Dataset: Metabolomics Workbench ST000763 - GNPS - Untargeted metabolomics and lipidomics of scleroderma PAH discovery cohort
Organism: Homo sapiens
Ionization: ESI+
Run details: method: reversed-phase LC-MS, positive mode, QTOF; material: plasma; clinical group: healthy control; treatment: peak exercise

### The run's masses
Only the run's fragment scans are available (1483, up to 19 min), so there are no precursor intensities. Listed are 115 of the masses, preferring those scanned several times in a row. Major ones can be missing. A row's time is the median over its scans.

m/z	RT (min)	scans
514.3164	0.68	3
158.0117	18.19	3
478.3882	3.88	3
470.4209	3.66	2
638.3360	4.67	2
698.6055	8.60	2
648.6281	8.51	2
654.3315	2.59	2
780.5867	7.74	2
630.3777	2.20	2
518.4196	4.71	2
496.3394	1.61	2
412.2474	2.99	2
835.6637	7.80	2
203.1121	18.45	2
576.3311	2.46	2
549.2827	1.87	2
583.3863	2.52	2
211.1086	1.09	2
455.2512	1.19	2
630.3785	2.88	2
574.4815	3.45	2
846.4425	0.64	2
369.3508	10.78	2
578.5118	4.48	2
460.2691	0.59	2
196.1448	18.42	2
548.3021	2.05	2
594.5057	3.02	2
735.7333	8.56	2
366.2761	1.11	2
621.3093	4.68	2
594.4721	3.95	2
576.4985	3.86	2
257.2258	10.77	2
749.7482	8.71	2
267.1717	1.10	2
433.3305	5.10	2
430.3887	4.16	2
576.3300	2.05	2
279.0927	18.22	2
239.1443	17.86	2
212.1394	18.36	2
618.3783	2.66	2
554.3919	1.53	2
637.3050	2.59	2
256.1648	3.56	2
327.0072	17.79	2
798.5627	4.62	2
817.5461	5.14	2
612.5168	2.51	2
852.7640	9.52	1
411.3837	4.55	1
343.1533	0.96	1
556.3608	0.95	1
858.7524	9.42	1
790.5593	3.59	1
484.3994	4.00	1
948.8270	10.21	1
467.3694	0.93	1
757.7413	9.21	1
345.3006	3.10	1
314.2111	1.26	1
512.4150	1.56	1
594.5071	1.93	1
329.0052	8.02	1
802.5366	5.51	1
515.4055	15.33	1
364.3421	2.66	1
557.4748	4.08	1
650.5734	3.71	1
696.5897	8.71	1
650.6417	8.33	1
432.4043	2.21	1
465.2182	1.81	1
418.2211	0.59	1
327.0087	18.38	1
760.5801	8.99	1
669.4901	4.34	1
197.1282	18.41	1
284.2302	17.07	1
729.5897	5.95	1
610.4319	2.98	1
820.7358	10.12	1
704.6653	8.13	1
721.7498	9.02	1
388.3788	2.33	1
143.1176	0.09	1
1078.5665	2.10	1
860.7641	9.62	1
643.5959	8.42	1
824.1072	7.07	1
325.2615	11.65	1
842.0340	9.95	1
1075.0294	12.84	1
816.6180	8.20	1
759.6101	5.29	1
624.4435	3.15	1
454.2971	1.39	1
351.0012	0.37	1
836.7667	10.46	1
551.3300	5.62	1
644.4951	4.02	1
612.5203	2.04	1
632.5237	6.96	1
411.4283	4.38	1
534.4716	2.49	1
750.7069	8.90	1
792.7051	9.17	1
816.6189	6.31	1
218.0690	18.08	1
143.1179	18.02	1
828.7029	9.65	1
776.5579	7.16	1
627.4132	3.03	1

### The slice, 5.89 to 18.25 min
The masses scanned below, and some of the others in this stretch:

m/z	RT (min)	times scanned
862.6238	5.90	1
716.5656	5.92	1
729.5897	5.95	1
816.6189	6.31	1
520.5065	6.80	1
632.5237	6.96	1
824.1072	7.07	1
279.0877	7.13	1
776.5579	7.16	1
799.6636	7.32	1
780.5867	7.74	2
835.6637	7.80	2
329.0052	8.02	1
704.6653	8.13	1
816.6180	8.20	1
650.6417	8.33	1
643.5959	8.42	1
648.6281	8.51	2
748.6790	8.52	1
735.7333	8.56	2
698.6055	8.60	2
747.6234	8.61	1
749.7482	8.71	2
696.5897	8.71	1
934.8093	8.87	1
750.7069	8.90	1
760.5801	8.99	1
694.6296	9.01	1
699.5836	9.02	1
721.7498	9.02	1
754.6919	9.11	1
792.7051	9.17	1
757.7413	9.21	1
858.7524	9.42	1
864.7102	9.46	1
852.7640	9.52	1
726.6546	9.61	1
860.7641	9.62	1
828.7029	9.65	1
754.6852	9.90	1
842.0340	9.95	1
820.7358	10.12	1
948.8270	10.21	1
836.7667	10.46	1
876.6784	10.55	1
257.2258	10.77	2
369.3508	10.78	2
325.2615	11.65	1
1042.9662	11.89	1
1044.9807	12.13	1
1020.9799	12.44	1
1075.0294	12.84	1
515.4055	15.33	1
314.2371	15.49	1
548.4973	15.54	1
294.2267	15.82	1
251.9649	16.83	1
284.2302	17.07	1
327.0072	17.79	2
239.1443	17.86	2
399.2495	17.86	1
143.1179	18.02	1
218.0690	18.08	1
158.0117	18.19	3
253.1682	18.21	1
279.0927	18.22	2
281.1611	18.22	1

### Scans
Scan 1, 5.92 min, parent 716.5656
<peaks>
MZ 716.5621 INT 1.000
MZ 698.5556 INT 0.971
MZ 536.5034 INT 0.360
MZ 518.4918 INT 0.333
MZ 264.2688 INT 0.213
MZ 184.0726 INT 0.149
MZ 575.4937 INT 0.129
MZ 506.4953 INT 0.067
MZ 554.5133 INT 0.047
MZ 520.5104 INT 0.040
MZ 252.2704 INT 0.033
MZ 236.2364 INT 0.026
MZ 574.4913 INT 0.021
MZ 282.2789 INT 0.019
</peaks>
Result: Formula only (level 4): C40H77NO9, [M+H]+.
Peak assignments: 264.2688 C18H34N+; 506.4953 C33H64NO2+; 518.4918 C34H64NO2+ loss of C6H14O7; 520.5104 C34H66NO2+ loss of C6H12O7; 536.5034 C34H66NO3+ loss of C6H12O6; 554.5133 C34H68NO4+ loss of C6H10O5; 698.5556 C40H76NO8+ loss of H2O; 716.5621 precursor

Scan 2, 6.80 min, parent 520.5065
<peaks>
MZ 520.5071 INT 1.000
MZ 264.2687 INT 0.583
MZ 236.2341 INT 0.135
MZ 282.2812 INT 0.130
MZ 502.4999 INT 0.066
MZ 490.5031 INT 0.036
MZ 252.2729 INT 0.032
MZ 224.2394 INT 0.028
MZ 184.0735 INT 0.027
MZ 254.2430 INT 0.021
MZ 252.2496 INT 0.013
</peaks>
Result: Lipid: Cer 18:1;O2/16:0 (C34H67NO3, [M+H-H2O]+).
Peak assignments: 264.2687 C18H34N+; 502.4999 C34H64NO+ loss of H2O; 520.5071 precursor

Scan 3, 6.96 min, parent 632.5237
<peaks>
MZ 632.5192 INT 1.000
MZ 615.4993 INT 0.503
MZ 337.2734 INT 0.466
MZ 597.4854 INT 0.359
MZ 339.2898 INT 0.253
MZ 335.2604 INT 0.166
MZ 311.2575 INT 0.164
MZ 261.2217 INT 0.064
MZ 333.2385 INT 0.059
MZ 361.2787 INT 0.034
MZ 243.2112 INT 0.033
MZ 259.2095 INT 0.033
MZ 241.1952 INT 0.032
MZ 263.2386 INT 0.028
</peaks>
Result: The ion is best explained as C39H70NO5+.
Peak assignments: 241.1952 C18H25+; 243.2112 C18H27+; 261.2217 C18H29O+; 263.2386 C18H31O+; 311.2575 C19H35O3+; 335.2604 C24H33N+•; 337.2734 C21H37O3+; 339.2898 C21H39O3+; 597.4854 C39H65O4+ loss of H2O + NH3; 615.4993 C39H67O5+ loss of NH3; 632.5192 precursor

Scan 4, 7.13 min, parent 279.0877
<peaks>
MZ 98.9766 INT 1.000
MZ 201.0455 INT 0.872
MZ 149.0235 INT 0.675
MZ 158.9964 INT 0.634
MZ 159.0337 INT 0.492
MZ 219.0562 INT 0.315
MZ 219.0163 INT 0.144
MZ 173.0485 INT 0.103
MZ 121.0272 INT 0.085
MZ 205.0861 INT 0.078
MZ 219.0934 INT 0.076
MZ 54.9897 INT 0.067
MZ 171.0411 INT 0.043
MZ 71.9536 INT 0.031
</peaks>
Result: Likely metal adduct ion. Confidence 0.56.

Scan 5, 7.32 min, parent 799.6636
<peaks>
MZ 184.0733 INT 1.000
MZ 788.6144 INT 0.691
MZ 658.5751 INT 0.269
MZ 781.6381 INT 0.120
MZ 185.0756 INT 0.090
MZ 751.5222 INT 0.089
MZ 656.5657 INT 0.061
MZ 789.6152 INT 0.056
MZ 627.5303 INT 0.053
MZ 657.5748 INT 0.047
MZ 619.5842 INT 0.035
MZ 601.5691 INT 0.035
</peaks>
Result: Fragments are those of a sphingomyelin. Mass fits SM 41:2;O2, C46H91N2O6P, as [M+H]+.
Peak assignments: 184.0733 C5H15NO4P+; 781.6381 C46H88NO6P+•

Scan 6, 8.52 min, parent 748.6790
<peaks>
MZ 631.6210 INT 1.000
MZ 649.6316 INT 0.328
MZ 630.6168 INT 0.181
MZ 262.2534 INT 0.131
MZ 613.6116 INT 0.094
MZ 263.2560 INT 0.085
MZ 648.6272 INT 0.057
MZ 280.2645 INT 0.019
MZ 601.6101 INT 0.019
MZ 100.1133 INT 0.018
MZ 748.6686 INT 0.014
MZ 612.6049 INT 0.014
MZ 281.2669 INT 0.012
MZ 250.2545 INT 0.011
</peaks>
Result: Best ion formula, uncertain: C47H90NO5+. Confidence 0.65.
Peak assignments: 262.2534 C18H32N+; 613.6116 C39H81O4+ loss of C8H9NO; 630.6168 C42H80NO2+ loss of C5H10O3; 631.6210 C46H79+; 648.6272 C42H82NO3+ loss of C5H8O2; 649.6316 C46H81O+

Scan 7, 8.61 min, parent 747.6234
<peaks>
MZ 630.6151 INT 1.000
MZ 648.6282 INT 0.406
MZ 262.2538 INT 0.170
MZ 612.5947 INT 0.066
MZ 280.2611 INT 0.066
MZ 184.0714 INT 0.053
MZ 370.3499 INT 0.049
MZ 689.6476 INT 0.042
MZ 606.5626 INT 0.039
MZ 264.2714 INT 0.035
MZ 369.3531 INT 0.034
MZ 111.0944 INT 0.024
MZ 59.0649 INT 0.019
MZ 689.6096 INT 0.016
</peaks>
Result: Best ion formula, uncertain: C45H83N2O6+. This ion alone may not settle the call.

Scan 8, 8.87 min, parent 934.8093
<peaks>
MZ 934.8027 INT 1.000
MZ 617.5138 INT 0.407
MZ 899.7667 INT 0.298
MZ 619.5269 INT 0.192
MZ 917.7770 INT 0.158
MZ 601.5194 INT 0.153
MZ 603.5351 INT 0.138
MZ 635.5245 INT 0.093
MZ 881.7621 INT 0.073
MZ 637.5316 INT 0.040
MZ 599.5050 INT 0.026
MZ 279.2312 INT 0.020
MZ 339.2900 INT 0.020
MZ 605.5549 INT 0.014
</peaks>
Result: Likely formula C57H104O8 ([M+NH4]+, ion C57H108NO8+). Confidence 0.91.
Peak assignments: 279.2312 C18H31O2+; 339.2900 C21H39O3+; 601.5194 C39H69O4+; 603.5351 C39H71O4+; 617.5138 C39H69O5+; 635.5245 C39H71O6+; 881.7621 C57H101O6+ loss of 2 H2O + NH3; 899.7667 C57H103O7+ loss of H2O + NH3; 917.7770 C57H105O8+ loss of NH3; 934.8027 precursor

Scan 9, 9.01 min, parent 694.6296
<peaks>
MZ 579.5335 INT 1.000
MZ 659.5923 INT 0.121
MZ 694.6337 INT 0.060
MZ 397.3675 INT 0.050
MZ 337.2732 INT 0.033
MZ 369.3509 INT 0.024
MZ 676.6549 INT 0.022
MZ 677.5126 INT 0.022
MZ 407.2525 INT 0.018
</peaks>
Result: Best ion formula, uncertain: C43H84NO5+. Confidence 0.70.
Peak assignments: 397.3675 C25H49O3+; 579.5335 C37H71O4+ loss of C6H13NO; 694.6337 precursor

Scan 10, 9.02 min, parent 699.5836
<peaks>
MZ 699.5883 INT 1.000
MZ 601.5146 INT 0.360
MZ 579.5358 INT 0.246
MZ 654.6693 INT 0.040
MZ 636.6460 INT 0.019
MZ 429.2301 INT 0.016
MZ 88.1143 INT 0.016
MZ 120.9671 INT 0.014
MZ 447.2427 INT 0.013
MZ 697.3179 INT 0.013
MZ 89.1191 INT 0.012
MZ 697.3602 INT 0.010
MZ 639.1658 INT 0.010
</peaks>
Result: Best ion formula, uncertain: C43H80NaO5+. This ion alone may not settle the call. Confidence 0.63.
Peak assignments: 601.5146 C37H70NaO4+ loss of C6H10O; 699.5883 precursor

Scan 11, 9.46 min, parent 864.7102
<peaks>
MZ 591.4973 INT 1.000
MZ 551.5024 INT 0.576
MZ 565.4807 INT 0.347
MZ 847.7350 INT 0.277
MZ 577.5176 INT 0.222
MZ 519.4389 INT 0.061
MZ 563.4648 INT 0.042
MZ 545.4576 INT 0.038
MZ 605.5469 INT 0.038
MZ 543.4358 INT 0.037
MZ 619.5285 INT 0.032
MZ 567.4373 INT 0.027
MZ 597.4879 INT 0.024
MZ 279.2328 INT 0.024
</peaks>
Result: Best ion formula, uncertain: C55H94NO6+.
Peak assignments: 519.4389 C33H59O4+; 551.5024 C35H67O4+; 563.4648 C35H63O5+; 565.4807 C35H65O5+; 577.5176 C37H69O4+; 591.4973 C37H67O5+

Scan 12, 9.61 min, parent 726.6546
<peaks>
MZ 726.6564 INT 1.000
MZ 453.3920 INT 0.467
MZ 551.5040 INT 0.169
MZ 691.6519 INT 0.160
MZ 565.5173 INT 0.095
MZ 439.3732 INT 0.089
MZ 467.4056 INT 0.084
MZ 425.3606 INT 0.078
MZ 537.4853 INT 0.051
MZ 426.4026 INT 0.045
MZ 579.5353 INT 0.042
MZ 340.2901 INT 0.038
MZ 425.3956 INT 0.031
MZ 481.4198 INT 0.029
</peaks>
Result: Precursor ion composition C44H88NO6+; no structure assigned.
Peak assignments: 453.3920 C28H53O4+; 551.5040 C35H67O4+ loss of C9H21NO2; 565.5173 C36H69O4+ loss of C8H19NO2; 579.5353 C37H71O4+ loss of C7H17NO2; 726.6564 precursor

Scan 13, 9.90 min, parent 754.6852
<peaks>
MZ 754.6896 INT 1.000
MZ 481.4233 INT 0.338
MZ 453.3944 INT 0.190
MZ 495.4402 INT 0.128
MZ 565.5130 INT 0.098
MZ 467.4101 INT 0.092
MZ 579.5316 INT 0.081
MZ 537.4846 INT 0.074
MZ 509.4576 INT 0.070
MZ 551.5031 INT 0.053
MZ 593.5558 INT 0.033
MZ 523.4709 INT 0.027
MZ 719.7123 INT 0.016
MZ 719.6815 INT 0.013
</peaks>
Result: Best ion formula, uncertain: C46H92NO6+.
Peak assignments: 453.3944 C28H53O4+; 467.4101 C29H55O4+; 481.4233 C30H57O4+; 495.4402 C31H59O4+; 509.4576 C32H61O4+; 523.4709 C33H63O4+; 551.5031 C35H67O4+; 754.6896 precursor

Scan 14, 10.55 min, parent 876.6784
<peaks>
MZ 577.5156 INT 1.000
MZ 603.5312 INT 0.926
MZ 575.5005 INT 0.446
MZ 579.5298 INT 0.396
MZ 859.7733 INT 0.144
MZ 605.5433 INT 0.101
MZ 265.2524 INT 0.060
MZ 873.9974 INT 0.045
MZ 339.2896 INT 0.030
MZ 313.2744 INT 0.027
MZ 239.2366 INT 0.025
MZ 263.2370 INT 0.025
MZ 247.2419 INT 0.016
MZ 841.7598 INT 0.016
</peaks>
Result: Best ion formula, uncertain: C50H96NNaO7P+. This spectrum alone may not be enough to confirm it. Confidence 0.61.
Peak assignments: 265.2524 C18H33O+; 575.5005 C35H68NaO4+; 577.5156 C35H70NaO4+; 603.5312 C37H72NaO4+

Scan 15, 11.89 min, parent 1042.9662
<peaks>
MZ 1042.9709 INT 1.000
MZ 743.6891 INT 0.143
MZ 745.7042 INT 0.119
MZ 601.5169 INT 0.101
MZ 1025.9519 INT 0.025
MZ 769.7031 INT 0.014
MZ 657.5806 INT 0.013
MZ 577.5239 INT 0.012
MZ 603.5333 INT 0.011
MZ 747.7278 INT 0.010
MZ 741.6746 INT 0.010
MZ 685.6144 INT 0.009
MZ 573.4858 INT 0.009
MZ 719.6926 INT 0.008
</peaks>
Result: Best ion formula, uncertain: C67H128NO6+.
Peak assignments: 601.5169 C39H69O4+; 603.5333 C39H71O4+; 657.5806 C43H77O4+; 685.6144 C45H81O4+; 719.6926 C47H91O4+; 741.6746 C49H89O4+; 743.6891 C49H91O4+; 745.7042 C49H93O4+; 1025.9519 C67H125O6+ loss of NH3; 1042.9709 precursor

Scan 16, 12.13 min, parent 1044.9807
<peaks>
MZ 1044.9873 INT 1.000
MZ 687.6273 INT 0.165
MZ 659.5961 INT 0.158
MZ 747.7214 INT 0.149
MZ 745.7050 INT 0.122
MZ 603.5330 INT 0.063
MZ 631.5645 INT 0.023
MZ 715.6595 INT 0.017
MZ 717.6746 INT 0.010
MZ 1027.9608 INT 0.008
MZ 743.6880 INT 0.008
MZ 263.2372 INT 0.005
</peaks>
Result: Best ion formula, uncertain: C67H130NO6+.
Peak assignments: 603.5330 C39H71O4+; 631.5645 C41H75O4+; 659.5961 C43H79O4+; 687.6273 C45H83O4+; 715.6595 C47H87O4+; 717.6746 C47H89O4+; 745.7050 C49H93O4+; 747.7214 C49H95O4+; 1027.9608 C67H127O6+ loss of NH3; 1044.9873 precursor

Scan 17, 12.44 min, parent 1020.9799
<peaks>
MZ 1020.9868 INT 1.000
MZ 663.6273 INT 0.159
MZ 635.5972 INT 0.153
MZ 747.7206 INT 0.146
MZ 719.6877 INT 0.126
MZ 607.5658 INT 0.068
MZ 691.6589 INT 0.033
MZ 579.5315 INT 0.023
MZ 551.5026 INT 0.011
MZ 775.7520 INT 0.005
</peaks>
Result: Best ion formula, uncertain: C65H130NO6+.
Peak assignments: 607.5658 C39H75O4+; 635.5972 C41H79O4+; 663.6273 C43H83O4+; 691.6589 C45H87O4+; 747.7206 C49H95O4+; 1020.9868 precursor

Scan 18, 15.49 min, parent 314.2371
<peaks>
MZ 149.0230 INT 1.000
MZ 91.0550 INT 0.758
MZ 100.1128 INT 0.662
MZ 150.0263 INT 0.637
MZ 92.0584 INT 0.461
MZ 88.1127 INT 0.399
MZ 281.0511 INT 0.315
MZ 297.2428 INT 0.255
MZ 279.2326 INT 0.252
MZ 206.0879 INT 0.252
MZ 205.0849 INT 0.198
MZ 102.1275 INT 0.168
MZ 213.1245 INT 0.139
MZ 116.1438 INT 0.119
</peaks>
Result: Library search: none. Formula: undetermined. Fragments with one fitting formula: 116.1438 C7H18N+, 102.1275 C6H16N+, 100.1128 C6H14N+, 91.0550 C7H7+, 88.1127 C5H14N+. Commonly read as 91.0550 (benzyl or tropylium), though other structures fit.

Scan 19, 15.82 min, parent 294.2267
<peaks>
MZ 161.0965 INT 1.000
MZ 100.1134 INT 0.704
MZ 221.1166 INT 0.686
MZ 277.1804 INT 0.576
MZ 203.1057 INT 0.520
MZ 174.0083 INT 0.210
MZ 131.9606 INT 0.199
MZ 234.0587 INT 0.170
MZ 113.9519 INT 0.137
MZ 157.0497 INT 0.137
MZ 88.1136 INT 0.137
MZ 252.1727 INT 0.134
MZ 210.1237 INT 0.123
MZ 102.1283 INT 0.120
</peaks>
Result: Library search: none. Formula: undetermined. Fragments with one fitting formula: 102.1283 C6H16N+.

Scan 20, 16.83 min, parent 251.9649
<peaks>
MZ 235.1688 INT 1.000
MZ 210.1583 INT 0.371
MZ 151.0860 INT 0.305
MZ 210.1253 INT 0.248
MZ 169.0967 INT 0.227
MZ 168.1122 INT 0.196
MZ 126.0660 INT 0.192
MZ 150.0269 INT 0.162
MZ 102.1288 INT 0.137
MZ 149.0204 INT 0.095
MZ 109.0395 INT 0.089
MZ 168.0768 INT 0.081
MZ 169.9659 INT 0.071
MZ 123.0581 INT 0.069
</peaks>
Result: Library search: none. Formula: undetermined.

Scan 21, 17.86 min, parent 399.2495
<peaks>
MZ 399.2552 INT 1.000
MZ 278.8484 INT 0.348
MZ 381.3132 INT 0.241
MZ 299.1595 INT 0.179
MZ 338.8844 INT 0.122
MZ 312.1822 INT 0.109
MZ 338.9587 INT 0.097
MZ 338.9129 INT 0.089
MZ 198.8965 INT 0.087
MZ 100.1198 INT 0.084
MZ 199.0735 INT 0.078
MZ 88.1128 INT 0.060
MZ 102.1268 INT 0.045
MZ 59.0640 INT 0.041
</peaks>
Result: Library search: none. Formula: undetermined. Fragments with one fitting formula: 88.1128 C5H14N+.

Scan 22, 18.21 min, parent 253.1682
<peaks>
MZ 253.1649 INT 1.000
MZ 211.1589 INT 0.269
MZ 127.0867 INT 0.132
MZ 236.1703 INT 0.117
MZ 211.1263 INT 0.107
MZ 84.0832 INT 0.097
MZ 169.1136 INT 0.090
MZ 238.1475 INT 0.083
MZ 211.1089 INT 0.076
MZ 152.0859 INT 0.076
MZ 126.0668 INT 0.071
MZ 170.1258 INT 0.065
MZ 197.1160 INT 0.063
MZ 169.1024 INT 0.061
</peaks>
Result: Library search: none. Formula: undetermined. Precursor loses C2H2O to 211.1589.

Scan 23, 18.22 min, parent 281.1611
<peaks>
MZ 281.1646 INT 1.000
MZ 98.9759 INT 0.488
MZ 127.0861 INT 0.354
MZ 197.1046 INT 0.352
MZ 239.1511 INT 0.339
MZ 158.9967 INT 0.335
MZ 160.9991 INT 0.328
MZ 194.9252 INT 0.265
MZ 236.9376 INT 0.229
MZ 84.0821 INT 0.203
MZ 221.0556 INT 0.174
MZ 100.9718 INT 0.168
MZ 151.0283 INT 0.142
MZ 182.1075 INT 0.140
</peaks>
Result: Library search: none. Formula: undetermined. Precursor loses C2H2O to 239.1511.

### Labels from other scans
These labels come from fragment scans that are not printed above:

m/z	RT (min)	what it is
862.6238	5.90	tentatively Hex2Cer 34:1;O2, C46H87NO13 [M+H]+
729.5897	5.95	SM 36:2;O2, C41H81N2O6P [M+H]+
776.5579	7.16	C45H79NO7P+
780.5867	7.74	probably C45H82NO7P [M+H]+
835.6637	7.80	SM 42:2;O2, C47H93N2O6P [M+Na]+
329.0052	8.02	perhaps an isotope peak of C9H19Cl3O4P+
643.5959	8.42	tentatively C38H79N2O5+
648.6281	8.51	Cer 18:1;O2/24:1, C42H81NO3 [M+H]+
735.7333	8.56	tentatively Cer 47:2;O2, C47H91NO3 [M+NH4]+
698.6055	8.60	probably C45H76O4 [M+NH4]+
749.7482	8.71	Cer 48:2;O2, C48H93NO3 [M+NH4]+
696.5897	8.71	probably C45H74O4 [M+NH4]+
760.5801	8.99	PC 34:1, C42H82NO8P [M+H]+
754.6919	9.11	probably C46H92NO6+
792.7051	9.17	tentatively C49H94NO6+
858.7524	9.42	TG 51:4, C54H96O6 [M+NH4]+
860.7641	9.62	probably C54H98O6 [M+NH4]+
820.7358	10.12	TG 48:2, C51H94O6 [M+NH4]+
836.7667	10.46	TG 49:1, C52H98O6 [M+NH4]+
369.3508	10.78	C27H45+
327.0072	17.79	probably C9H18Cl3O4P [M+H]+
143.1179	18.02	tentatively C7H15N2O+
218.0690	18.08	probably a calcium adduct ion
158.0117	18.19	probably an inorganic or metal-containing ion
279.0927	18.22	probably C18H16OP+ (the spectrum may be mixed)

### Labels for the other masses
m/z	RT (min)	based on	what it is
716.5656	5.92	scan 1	probably C40H77NO9 [M+H]+
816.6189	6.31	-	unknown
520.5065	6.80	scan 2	Cer 18:1;O2/16:0, C34H67NO3 [M+H-H2O]+
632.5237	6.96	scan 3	C39H70NO5+
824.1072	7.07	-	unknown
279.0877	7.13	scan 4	probably a metal adduct ion
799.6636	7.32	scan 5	SM 41:2;O2, C46H91N2O6P [M+H]+
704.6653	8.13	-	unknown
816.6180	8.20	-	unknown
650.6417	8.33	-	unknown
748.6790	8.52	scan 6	tentatively C47H90NO5+
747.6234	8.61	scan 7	tentatively C45H83N2O6+
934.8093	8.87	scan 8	probably C57H104O8 [M+NH4]+
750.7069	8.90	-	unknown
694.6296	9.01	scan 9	tentatively C43H84NO5+
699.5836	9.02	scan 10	tentatively C43H80NaO5+
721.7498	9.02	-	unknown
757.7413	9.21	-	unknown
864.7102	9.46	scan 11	tentatively C55H94NO6+
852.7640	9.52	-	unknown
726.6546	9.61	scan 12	C44H88NO6+
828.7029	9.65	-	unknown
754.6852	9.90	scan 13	tentatively C46H92NO6+
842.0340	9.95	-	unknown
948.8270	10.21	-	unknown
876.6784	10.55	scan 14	tentatively C50H96NNaO7P+
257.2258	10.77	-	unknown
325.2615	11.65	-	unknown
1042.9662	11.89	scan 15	tentatively C67H128NO6+
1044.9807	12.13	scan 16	tentatively C67H130NO6+
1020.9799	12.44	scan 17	tentatively C65H130NO6+
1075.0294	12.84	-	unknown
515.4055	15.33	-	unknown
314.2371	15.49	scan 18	unknown
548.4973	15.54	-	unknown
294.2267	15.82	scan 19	unknown
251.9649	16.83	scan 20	unknown
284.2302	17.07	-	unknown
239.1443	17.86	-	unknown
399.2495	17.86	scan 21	unknown
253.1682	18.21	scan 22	unknown
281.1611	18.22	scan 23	unknown